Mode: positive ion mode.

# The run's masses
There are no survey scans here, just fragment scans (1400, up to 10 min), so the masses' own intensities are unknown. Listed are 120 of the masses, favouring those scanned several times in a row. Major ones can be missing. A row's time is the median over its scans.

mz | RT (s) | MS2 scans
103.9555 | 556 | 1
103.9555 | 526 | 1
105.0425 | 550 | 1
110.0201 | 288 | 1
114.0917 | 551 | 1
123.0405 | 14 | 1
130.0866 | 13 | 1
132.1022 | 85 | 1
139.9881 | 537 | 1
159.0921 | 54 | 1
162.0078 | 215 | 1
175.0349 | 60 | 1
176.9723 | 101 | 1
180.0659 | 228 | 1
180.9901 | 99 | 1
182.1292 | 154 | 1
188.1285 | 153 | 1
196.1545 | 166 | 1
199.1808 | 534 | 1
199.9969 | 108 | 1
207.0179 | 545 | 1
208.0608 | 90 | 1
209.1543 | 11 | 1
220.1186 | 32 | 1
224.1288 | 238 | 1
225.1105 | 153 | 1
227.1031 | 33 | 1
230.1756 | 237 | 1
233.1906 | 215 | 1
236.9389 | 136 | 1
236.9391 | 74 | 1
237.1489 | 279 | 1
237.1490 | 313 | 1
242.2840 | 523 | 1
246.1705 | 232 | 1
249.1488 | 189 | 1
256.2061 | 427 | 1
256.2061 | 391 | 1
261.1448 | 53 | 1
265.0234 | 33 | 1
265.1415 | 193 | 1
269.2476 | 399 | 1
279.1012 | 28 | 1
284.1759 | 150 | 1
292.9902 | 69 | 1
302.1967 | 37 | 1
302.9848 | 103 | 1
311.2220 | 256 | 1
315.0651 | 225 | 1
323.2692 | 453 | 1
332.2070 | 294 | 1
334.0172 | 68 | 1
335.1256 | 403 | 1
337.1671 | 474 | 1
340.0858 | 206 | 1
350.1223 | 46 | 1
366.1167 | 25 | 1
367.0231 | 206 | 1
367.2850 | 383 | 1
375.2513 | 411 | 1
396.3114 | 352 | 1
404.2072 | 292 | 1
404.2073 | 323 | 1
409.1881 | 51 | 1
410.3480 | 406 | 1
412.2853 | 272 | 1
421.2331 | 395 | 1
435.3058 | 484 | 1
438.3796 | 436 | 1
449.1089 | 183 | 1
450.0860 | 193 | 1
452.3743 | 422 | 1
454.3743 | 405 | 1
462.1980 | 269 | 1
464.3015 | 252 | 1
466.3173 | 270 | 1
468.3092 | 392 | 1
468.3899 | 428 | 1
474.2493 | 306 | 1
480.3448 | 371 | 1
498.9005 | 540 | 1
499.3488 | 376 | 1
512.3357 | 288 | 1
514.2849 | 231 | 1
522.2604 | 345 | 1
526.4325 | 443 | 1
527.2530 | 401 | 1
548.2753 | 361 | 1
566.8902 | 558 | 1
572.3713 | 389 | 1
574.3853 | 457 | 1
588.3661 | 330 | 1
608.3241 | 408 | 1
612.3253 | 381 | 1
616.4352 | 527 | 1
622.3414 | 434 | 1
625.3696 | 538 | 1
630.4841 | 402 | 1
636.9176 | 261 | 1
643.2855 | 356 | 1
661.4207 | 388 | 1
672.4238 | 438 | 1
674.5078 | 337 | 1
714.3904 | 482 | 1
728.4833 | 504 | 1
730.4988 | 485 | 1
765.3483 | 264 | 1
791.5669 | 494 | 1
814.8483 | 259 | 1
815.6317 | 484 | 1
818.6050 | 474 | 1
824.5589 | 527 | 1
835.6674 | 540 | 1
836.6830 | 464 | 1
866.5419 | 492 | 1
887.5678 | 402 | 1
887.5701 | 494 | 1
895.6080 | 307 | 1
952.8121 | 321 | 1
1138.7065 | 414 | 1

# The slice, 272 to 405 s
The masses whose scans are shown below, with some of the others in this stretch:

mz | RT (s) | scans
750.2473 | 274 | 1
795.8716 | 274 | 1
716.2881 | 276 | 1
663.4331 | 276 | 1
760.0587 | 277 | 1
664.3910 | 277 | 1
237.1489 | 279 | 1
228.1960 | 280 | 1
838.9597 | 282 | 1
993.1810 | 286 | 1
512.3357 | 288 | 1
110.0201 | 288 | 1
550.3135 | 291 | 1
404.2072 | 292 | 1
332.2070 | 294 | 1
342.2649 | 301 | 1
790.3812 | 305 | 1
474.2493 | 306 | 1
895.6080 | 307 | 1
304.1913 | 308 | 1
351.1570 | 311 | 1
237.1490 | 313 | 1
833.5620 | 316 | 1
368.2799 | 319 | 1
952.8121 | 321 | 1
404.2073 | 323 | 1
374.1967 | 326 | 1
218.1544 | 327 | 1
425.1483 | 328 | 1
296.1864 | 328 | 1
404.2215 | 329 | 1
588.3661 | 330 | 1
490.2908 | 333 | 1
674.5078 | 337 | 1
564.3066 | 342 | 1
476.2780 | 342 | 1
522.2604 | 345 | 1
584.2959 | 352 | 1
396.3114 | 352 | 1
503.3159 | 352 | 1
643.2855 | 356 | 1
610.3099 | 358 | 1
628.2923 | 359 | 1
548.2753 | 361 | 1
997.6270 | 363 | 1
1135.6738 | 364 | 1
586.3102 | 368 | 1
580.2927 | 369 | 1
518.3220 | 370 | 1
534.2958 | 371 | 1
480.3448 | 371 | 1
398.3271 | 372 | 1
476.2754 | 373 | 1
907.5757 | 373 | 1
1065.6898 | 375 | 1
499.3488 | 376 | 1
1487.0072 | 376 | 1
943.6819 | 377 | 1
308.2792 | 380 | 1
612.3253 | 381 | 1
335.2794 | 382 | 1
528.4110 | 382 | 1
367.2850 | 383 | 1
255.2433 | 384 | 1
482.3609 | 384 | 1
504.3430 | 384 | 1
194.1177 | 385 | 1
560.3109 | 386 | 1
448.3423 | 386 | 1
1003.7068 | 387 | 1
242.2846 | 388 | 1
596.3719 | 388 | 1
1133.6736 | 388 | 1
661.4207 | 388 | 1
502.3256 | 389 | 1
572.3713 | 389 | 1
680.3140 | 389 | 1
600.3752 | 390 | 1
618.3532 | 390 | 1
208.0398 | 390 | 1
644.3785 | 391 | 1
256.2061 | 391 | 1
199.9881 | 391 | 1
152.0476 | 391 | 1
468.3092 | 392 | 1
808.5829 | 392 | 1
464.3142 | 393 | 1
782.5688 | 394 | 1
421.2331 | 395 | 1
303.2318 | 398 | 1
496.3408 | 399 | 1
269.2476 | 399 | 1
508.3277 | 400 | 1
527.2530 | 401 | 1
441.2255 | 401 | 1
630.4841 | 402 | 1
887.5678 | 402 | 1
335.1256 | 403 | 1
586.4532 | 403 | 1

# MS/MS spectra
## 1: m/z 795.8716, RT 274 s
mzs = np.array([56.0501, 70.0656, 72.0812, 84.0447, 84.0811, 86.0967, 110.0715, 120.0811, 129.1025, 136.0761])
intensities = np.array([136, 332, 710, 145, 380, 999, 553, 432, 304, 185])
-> By mass alone: 136.0761 C8H10NO+, 129.1025 C6H13N2O+, 120.0811 C8H10N+, 110.0715 C5H8N3+, 86.0967 C5H12N+, 84.0811 C5H10N+, 84.0447 C4H6NO+, 72.0812 C4H10N+, 70.0656 C4H8N+, 56.0501 C3H6N+. Often a marker: 136.0761 (tyrosine immonium), 120.0811 (phenylalanine immonium), 110.0715 (histidine immonium); isomers are possible. Formula: undetermined. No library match.

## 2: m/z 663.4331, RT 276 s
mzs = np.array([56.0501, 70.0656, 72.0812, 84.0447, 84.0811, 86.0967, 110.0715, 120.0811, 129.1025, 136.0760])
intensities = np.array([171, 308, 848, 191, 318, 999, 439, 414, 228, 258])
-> By mass alone: 136.0760 C8H10NO+, 129.1025 C6H13N2O+, 120.0811 C8H10N+, 110.0715 C5H8N3+, 86.0967 C5H12N+, 84.0811 C5H10N+, 84.0447 C4H6NO+, 72.0812 C4H10N+, 70.0656 C4H8N+, 56.0501 C3H6N+. Often a marker: 136.0760 (tyrosine immonium), 120.0811 (phenylalanine immonium), 110.0715 (histidine immonium); isomers are possible. Tentative formulas, best first: C35H59N4O8+ 0.11. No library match.

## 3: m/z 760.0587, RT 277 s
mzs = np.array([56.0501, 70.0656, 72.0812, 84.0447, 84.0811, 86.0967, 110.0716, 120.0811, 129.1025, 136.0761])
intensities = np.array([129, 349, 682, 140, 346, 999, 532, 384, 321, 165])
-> By mass alone: 136.0761 C8H10NO+, 129.1025 C6H13N2O+, 120.0811 C8H10N+, 110.0716 C5H8N3+, 86.0967 C5H12N+, 84.0811 C5H10N+, 84.0447 C4H6NO+, 72.0812 C4H10N+, 70.0656 C4H8N+, 56.0501 C3H6N+. Often a marker: 136.0761 (tyrosine immonium), 120.0811 (phenylalanine immonium), 110.0716 (histidine immonium); isomers are possible. Formula: undetermined. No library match.

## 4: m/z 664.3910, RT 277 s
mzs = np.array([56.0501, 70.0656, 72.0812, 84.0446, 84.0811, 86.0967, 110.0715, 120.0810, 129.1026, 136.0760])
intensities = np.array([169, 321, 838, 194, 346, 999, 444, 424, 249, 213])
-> By mass alone: 136.0760 C8H10NO+, 129.1026 C6H13N2O+, 120.0810 C8H10N+, 110.0715 C5H8N3+, 86.0967 C5H12N+, 84.0811 C5H10N+, 84.0446 C4H6NO+, 72.0812 C4H10N+, 70.0656 C4H8N+, 56.0501 C3H6N+. Often a marker: 136.0760 (tyrosine immonium), 120.0810 (phenylalanine immonium), 110.0715 (histidine immonium); isomers are possible. Formula: undetermined. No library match.

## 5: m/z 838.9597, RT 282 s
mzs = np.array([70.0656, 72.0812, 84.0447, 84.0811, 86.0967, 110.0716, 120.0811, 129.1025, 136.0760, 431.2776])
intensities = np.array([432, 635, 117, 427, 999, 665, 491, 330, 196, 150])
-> By mass alone: 136.0760 C8H10NO+, 129.1025 C6H13N2O+, 120.0811 C8H10N+, 110.0716 C5H8N3+, 86.0967 C5H12N+, 84.0811 C5H10N+, 84.0447 C4H6NO+, 72.0812 C4H10N+, 70.0656 C4H8N+. Often a marker: 136.0760 (tyrosine immonium), 120.0811 (phenylalanine immonium), 110.0716 (histidine immonium); isomers are possible. Formula: undetermined. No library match.

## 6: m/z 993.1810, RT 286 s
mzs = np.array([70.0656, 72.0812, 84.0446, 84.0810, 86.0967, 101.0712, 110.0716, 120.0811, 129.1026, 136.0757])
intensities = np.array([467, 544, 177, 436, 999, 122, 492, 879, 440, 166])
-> By mass alone: 129.1026 C6H13N2O+, 120.0811 C8H10N+, 110.0716 C5H8N3+, 101.0712 C4H9N2O+, 86.0967 C5H12N+, 84.0810 C5H10N+, 84.0446 C4H6NO+, 72.0812 C4H10N+, 70.0656 C4H8N+. Often a marker: 120.0811 (phenylalanine immonium), 110.0716 (histidine immonium), 86.0967 (leucine or isoleucine immonium); isomers are possible. Formula: undetermined. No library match.

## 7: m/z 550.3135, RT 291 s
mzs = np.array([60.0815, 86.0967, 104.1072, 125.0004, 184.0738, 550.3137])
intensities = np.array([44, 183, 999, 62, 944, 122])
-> Ion formula C26H49NO9P+; adduct and structure open. Class: Glycerophospholipids.
Peak assignments:
  550.3137 = C26H49NO9P+ (precursor)
  184.0738 = C5H15NO4P+
  125.0004 = C2H6O4P+
  104.1072 = C5H14NO+
  86.0967 = C5H12N+
  60.0815 = C3H10N+

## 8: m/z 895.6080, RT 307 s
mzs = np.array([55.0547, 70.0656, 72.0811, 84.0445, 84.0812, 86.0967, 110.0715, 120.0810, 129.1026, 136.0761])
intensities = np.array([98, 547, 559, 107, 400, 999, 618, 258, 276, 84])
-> By mass alone: 136.0761 C8H10NO+, 129.1026 C6H13N2O+, 120.0810 C8H10N+, 110.0715 C5H8N3+, 86.0967 C5H12N+, 84.0812 C5H10N+, 84.0445 C4H6NO+, 72.0811 C4H10N+, 70.0656 C4H8N+, 55.0547 C4H7+. Often a marker: 120.0810 (phenylalanine immonium), 110.0715 (histidine immonium), 86.0967 (leucine or isoleucine immonium); isomers are possible. Formula: undetermined. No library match.

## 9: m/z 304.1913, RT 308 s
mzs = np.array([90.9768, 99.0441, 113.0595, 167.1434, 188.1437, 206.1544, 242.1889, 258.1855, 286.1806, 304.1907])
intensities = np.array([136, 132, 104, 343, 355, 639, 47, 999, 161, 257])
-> Ion formula C18H26NO3+; adduct and structure open.
Peak assignments:
  304.1907 = C18H26NO3+ (precursor)
  286.1806 = C18H24NO2+ (loss of H2O)
  258.1855 = C17H24NO+ (loss of CH2O2)
  206.1544 = C13H20NO+ (loss of C5H6O2)
  188.1437 = C13H18N+
  167.1434 = C11H19O+
  113.0595 = C6H9O2+
  99.0441 = C5H7O2+

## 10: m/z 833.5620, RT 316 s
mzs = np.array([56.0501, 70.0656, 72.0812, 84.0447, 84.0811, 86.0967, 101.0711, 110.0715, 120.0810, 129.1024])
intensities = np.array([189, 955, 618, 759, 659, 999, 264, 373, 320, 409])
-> By mass alone: 129.1024 C6H13N2O+, 120.0810 C8H10N+, 110.0715 C5H8N3+, 101.0711 C4H9N2O+, 86.0967 C5H12N+, 84.0811 C5H10N+, 84.0447 C4H6NO+, 72.0812 C4H10N+, 70.0656 C4H8N+, 56.0501 C3H6N+. Often a marker: 120.0810 (phenylalanine immonium), 110.0715 (histidine immonium), 84.0811 (lysine or pipecolate immonium); isomers are possible. Formula: undetermined. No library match.

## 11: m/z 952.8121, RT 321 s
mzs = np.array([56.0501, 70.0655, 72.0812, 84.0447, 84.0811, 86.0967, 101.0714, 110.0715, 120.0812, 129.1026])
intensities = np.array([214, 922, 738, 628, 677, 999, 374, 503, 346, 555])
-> By mass alone: 129.1026 C6H13N2O+, 120.0812 C8H10N+, 110.0715 C5H8N3+, 101.0714 C4H9N2O+, 86.0967 C5H12N+, 84.0811 C5H10N+, 84.0447 C4H6NO+, 72.0812 C4H10N+, 70.0655 C4H8N+, 56.0501 C3H6N+. Often a marker: 120.0812 (phenylalanine immonium), 110.0715 (histidine immonium), 86.0967 (leucine or isoleucine immonium); isomers are possible. Formula: undetermined. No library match.

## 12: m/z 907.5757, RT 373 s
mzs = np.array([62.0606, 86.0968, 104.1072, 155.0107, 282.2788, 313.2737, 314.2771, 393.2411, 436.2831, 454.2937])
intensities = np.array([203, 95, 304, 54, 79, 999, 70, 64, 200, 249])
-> Ion formula C42H89N2O14P2+; adduct and structure open. Class: Glycerophospholipids.
Peak assignments:
  454.2937 = C21H45NO7P+
  436.2831 = C21H43NO6P+
  313.2737 = C19H37O3+
  282.2788 = C18H36NO+
  155.0107 = C3H8O5P+
  104.1072 = C5H14NO+
  86.0968 = C5H12N+
  62.0606 = C2H8NO+

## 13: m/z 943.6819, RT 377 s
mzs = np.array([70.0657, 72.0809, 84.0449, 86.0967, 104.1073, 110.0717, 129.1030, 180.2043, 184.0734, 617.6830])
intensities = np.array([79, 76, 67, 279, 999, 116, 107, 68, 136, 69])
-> A weak lead: CAR 22:6, C29H45NO4, [2M+H]+. This ion alone may not settle the call.
Peak assignments:
  129.1030 = C6H13N2O+
  104.1073 = C5H14NO+
  86.0967 = C5H12N+
  84.0449 = C4H6NO+
  72.0809 = C4H10N+
  70.0657 = C4H8N+

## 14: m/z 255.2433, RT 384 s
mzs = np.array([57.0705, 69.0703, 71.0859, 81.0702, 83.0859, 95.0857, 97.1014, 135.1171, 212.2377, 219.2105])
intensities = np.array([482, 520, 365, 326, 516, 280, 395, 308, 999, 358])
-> Tentative composition C15H31N2O+.
Peak assignments:
  212.2377 = C14H30N+ (loss of HNCO)
  135.1171 = C10H15+
  97.1014 = C7H13+
  95.0857 = C7H11+
  83.0859 = C6H11+
  81.0702 = C6H9+
  71.0859 = C5H11+
  69.0703 = C5H9+
  57.0705 = C4H9+

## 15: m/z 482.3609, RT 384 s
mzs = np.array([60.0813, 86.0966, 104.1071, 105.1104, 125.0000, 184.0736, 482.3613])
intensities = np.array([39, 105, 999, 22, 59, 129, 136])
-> [M+H]+ of LPC O-16:0, C24H52NO6P; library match, given at the level the spectrum supports. Compound class: ether lysophosphatidylcholine.
Peak assignments:
  482.3613 = C24H53NO6P+ (precursor)
  184.0736 = C5H15NO4P+
  125.0000 = C2H6O4P+
  104.1071 = C5H14NO+
  86.0966 = C5H12N+
  60.0813 = C3H10N+

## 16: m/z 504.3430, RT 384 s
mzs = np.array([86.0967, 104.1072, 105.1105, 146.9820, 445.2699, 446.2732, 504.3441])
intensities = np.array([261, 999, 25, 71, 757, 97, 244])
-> Appears at about the same time as scan 15, and together they fit one molecule, C24H52NO6P, as [M+H]+ there and [M+Na]+ here. A weak lead: LPC O-16:0, C24H52NO6P, [M+Na]+.
Peak assignments:
  504.3441 = C24H52NNaO6P+ (precursor)
  445.2699 = C21H43NaO6P+ (loss of C3H9N)
  146.9820 = C2H5NaO4P+
  104.1072 = C5H14NO+
  86.0967 = C5H12N+

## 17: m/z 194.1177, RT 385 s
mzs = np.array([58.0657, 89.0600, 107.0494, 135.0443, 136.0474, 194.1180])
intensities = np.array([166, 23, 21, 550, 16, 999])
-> [M]+ of C11H16NO2; best candidate, uncertain: (4-carboxyphenyl)methyl-trimethylazanium, C[N+](C)(C)Cc1ccc(C(=O)O)cc1.
Ranked candidates for C11H16NO2 [M]+:
  (4-carboxyphenyl)methyl-trimethylazanium, C[N+](C)(C)Cc1ccc(C(=O)O)cc1 58%
  (3-carboxyphenyl)methyl-trimethylazanium, C[N+](C)(C)Cc1cccc(C(=O)O)c1 6%
  something else 36%
Peak assignments:
  194.1180 = C11H16NO2+ (precursor)
  135.0443 = C8H7O2+ (loss of C3H9N)
  58.0657 = C3H8N+

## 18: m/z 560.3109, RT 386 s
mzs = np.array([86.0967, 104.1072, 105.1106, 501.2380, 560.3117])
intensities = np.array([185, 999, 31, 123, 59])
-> Likely the lipid LPC 18:1 (C26H52NO7P, [M+K]+).
Peak assignments:
  560.3117 = C26H52KNO7P+ (precursor)
  501.2380 = C23H43KO7P+ (loss of C3H9N)
  104.1072 = C5H14NO+
  86.0967 = C5H12N+

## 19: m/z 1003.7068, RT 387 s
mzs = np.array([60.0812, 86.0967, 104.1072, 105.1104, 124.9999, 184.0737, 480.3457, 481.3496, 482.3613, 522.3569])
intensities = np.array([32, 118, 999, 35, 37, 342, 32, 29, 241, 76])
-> By mass alone: 104.1072 C5H14NO+, 86.0967 C5H12N+. Often a marker: 104.1072 (choline); isomers are possible. Formula: undetermined. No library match.

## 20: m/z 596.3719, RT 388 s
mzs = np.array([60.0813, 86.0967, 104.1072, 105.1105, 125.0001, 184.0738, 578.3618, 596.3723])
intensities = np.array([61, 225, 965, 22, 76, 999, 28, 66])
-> Level 3: LPC 24:6 | C32H54NO7P | [M+H]+.
Peak assignments:
  596.3723 = C32H55NO7P+ (precursor)
  184.0738 = C5H15NO4P+
  125.0001 = C2H6O4P+
  104.1072 = C5H14NO+
  86.0967 = C5H12N+
  60.0813 = C3H10N+

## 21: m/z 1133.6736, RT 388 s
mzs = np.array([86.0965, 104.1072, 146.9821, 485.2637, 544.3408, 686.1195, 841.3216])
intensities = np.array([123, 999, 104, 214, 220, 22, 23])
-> By mass alone: 104.1072 C5H14NO+, 86.0965 C5H12N+. Often a marker: 104.1072 (choline); isomers are possible. Formula: undetermined. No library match.

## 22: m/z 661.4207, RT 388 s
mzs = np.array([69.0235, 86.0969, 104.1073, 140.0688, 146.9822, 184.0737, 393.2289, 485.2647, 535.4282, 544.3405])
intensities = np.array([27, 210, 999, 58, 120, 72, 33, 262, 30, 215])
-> Tentative composition C31H63N2NaO9P+. This ion alone may not settle the call.
Peak assignments:
  146.9822 = C2H5NaO4P+
  140.0688 = C5H11NNaO2+
  104.1073 = C5H14NO+
  86.0969 = C5H12N+

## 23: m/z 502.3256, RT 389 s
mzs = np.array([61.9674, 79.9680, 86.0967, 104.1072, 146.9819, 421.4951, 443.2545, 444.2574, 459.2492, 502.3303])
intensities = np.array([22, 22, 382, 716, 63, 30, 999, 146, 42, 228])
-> Ion C24H50NNaO6P+, likely [M+Na]+ of C24H50NO6P; structure open. Class: Glycerophospholipids.
Peak assignments:
  502.3303 = C24H50NNaO6P+ (precursor)
  443.2545 = C21H41NaO6P+ (loss of C3H9N)
  146.9819 = C2H5NaO4P+
  104.1072 = C5H14NO+
  86.0967 = C5H12N+

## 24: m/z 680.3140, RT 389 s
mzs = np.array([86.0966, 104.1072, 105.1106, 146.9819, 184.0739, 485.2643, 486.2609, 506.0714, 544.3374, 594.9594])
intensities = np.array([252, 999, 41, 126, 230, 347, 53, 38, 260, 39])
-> By mass alone: 104.1072 C5H14NO+, 86.0966 C5H12N+. Often a marker: 104.1072 (choline); isomers are possible. Formula: undetermined. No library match.

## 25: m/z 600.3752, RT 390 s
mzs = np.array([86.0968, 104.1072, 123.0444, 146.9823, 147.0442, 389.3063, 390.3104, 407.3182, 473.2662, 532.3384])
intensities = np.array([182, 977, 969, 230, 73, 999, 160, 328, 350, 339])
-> Ion formula C31H54NO10+; adduct and structure open.
Peak assignments:
  407.3182 = C25H43O4+
  389.3063 = C25H41O3+
  147.0442 = C9H7O2+
  123.0444 = C7H7O2+

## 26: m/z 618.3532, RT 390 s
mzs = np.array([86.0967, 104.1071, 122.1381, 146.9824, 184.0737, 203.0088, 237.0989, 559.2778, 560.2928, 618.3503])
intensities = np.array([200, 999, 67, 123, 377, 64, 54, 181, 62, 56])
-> Comes out with scan 20, and together they fit one molecule, C32H54NO7P, as [M+H]+ there and [M+Na]+ here. Likely the lipid LPC 24:6 (C32H54NO7P, [M+Na]+). This scan alone may not settle the call.
Peak assignments:
  618.3503 = C32H54NNaO7P+ (precursor)
  203.0088 = C5H9NaO5P+
  146.9824 = C2H5NaO4P+
  104.1071 = C5H14NO+
  86.0967 = C5H12N+

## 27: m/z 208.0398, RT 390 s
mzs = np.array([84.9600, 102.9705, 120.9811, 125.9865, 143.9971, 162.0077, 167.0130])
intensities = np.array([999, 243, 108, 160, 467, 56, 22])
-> Reads as calcium adduct ion (CaC7H10N3O2+).

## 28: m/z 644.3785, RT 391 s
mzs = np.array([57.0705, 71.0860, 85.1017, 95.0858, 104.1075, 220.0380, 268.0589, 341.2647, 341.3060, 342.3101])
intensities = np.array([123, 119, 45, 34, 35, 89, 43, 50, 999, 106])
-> Ion formula C29H59NO12P+; adduct and structure open. Class: Glycerophospholipids.
Peak assignments:
  341.3060 = C21H41O3+
  268.0589 = C8H15NO7P+
  220.0380 = C7H11NO5P+
  85.1017 = C6H13+
  71.0860 = C5H11+
  57.0705 = C4H9+

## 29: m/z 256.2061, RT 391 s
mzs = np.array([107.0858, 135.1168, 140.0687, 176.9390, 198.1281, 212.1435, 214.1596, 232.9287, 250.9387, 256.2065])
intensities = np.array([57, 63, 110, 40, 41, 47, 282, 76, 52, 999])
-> Tentative composition C18H26N+.
Ranked candidates for C18H25N [M+H]+:
  3,5-diethyl-1-phenyl-2-propyl-2H-pyridine, CCCC1C(CC)=CC(CC)=CN1c1ccccc1 47%
  something else 53%
Peak assignments:
  256.2065 = C18H26N+ (precursor)
  214.1596 = C15H20N+ (loss of C3H6)
  212.1435 = C15H18N+ (loss of C3H8)
  198.1281 = C14H16N+ (loss of C4H10)
  135.1168 = C10H15+
  107.0858 = C8H11+

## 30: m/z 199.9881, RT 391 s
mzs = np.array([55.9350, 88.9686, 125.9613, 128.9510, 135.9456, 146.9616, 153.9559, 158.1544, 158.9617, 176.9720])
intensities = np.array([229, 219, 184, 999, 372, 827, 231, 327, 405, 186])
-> Reads as inorganic or metal-containing ion.

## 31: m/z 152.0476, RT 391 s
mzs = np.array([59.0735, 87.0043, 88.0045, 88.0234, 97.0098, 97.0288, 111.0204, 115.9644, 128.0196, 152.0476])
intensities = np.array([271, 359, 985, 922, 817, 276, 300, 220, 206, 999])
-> By mass alone: 97.0288 C5H5O2+. Formula: undetermined. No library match.

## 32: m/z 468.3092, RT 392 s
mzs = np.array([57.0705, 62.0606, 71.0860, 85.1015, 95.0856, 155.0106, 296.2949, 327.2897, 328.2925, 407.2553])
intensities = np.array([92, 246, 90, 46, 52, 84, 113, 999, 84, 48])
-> LPE 17:0, C22H46NO7P, [M+H]+; lysophosphatidylethanolamine by its class-specific fragments.
Peak assignments:
  407.2553 = C20H40O6P+ (loss of C2H7NO)
  327.2897 = C20H39O3+
  296.2949 = C19H38NO+
  155.0106 = C3H8O5P+
  95.0856 = C7H11+
  85.1015 = C6H13+
  71.0860 = C5H11+
  62.0606 = C2H8NO+
  57.0705 = C4H9+

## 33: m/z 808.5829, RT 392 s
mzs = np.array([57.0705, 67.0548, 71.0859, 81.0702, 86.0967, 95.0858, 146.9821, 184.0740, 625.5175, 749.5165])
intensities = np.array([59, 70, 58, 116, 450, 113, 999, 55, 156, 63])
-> Ion C44H84NNaO8P+, likely [M+Na]+ of C44H84NO8P; structure open. Class: Glycerophospholipids.
Peak assignments:
  146.9821 = C2H5NaO4P+
  95.0858 = C7H11+
  86.0967 = C5H12N+
  81.0702 = C6H9+
  71.0859 = C5H11+
  67.0548 = C5H7+
  57.0705 = C4H9+

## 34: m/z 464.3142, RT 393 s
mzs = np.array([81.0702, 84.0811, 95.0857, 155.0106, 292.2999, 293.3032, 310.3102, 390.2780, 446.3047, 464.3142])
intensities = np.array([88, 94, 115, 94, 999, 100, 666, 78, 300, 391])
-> Ion C23H47NO6P+, likely [M+H]+ of C23H46NO6P; structure open. Class: Glycerophospholipids.
Ranked candidates for C23H46NO6P [M+H]+:
  CCCCCC=CCC=CCCCCCCCCNCCOP(=O)(O)OCC(O)CO (in silico) 13%
  something else 87%
Peak assignments:
  464.3142 = C23H47NO6P+ (precursor)
  446.3047 = C23H45NO5P+ (loss of H2O)
  390.2780 = C20H41NO4P+ (loss of C3H6O2)
  310.3102 = C20H40NO+
  292.2999 = C20H38N+
  155.0106 = C3H8O5P+
  95.0857 = C7H11+
  84.0811 = C5H10N+
  81.0702 = C6H9+

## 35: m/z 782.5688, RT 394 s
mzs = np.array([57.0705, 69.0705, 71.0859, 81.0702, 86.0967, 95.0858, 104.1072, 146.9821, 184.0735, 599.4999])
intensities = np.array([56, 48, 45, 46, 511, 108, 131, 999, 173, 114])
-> Lipid PC 34:1 (C42H82NO8P, [M+Na]+); chains and positions are not fixed.
Peak assignments:
  599.4999 = C37H68NaO4+
  146.9821 = C2H5NaO4P+
  104.1072 = C5H14NO+
  95.0858 = C7H11+
  86.0967 = C5H12N+
  81.0702 = C6H9+
  71.0859 = C5H11+
  69.0705 = C5H9+
  57.0705 = C4H9+

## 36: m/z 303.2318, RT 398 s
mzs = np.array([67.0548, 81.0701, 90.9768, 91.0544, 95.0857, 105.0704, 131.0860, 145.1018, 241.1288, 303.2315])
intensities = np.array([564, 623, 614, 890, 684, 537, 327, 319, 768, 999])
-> Ion formula C20H31O2+; adduct and structure open.
Peak assignments:
  303.2315 = C20H31O2+ (precursor)
  145.1018 = C11H13+
  131.0860 = C10H11+
  105.0704 = C8H9+
  95.0857 = C7H11+
  91.0544 = C7H7+
  81.0701 = C6H9+
  67.0548 = C5H7+

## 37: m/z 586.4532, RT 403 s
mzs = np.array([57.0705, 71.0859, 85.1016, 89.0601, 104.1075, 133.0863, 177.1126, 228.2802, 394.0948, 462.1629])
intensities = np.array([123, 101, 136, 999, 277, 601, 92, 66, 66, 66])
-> Ion formula C29H64NO10+; adduct and structure open. Class: Organooxygen compounds.
Peak assignments:
  177.1126 = C8H17O4+
  133.0863 = C6H13O3+
  89.0601 = C4H9O2+
  85.1016 = C6H13+
  71.0859 = C5H11+
  57.0705 = C4H9+

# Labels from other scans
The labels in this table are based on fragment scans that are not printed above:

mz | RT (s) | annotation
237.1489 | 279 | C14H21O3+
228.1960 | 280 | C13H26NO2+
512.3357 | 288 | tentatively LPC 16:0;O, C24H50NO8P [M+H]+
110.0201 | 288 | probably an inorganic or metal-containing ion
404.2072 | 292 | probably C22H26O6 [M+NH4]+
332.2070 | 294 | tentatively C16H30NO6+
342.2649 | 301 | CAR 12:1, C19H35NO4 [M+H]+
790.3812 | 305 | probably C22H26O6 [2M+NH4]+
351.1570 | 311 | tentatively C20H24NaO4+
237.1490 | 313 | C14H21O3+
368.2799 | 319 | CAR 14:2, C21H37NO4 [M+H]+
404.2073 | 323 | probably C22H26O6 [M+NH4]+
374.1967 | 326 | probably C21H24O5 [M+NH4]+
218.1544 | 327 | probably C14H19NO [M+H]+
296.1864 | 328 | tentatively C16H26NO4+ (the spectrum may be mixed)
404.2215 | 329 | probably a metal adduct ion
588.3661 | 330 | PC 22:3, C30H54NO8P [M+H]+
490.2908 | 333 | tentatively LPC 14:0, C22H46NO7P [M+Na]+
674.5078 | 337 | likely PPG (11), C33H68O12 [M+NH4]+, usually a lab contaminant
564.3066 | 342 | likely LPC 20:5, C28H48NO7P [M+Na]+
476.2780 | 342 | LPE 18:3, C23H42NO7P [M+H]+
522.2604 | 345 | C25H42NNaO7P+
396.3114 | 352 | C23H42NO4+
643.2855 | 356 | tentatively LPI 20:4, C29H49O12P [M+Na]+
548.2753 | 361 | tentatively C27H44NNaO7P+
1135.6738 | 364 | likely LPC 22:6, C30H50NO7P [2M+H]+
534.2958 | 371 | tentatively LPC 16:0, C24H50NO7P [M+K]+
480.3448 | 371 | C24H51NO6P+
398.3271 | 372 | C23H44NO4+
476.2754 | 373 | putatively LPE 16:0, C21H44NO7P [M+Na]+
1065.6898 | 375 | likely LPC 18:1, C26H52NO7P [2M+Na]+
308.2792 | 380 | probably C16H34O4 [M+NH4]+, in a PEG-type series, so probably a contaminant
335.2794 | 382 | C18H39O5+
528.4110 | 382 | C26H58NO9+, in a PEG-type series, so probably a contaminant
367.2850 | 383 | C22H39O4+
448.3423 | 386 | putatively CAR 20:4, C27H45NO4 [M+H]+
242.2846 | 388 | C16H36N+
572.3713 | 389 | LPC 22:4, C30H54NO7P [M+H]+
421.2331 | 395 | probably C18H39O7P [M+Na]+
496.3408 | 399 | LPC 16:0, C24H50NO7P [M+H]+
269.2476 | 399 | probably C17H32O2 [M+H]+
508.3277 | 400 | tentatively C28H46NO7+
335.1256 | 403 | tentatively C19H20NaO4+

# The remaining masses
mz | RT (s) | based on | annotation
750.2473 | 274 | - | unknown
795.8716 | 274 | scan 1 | unknown
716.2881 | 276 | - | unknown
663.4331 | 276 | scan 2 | unknown
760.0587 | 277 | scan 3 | unknown
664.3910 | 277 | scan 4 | unknown
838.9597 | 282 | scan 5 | unknown
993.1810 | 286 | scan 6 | unknown
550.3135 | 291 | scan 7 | C26H49NO9P+
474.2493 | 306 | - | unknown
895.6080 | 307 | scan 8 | unknown
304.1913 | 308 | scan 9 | C18H26NO3+
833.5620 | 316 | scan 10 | unknown
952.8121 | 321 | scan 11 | unknown
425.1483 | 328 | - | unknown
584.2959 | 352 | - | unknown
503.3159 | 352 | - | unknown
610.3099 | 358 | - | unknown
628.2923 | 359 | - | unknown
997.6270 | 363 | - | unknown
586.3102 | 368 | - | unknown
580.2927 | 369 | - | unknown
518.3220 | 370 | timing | probably [M+Na]+ of the molecule that gives 534.2958 (tentatively LPC 16:0)
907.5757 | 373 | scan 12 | C42H89N2O14P2+
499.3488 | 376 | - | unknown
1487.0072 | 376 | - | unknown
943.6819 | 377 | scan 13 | tentatively CAR 22:6, C29H45NO4 [2M+H]+
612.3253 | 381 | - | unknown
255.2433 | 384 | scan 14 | tentatively C15H31N2O+
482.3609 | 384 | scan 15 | putatively LPC O-16:0, C24H52NO6P [M+H]+
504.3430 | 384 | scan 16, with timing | probably [M+Na]+ of the molecule that gives 482.3609 (putatively LPC O-16:0)
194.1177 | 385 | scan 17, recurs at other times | tentatively (4-carboxyphenyl)methyl-trimethylazanium, C11H16NO2 [M]+, usually a lab contaminant (perhaps background, or a peak's tail)
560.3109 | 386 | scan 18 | likely LPC 18:1, C26H52NO7P [M+K]+
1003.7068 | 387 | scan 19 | unknown
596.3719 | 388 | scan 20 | LPC 24:6, C32H54NO7P [M+H]+
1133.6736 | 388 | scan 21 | unknown
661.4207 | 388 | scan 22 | tentatively C31H63N2NaO9P+
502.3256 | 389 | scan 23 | probably C24H50NO6P [M+Na]+
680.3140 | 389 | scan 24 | unknown
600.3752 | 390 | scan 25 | C31H54NO10+
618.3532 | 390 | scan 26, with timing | probably [M+Na]+ of the molecule that gives 596.3719 (LPC 24:6)
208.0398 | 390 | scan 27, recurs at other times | probably a calcium adduct ion (perhaps background, or a peak's tail)
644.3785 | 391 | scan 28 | C29H59NO12P+
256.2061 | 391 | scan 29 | tentatively C18H26N+
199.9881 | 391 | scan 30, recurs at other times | probably an inorganic or metal-containing ion (perhaps background, or a peak's tail)
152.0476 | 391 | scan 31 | unknown
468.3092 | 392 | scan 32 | LPE 17:0, C22H46NO7P [M+H]+
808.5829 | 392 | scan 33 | probably C44H84NO8P [M+Na]+
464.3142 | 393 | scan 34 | probably C23H46NO6P [M+H]+
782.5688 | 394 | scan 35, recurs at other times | PC 34:1, C42H82NO8P [M+Na]+ (perhaps background, or a peak's tail)
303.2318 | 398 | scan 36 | C20H31O2+
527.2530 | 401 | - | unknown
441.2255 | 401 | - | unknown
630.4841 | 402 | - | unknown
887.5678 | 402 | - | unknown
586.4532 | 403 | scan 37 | C29H64NO10+

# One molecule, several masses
- At 371 s, 2 masses probably come from one molecule, tentatively LPC 16:0 (C24H50NO7P): 534.2958 [M+K]+ and 518.3220 [M+Na]+.
- At 384 s, 2 masses probably come from one molecule, putatively LPC O-16:0 (C24H52NO6P): 482.3609 [M+H]+ and 504.3430 [M+Na]+.
- At 388 s, 2 masses probably come from one molecule, LPC 24:6 (C32H54NO7P): 596.3719 [M+H]+ and 618.3532 [M+Na]+.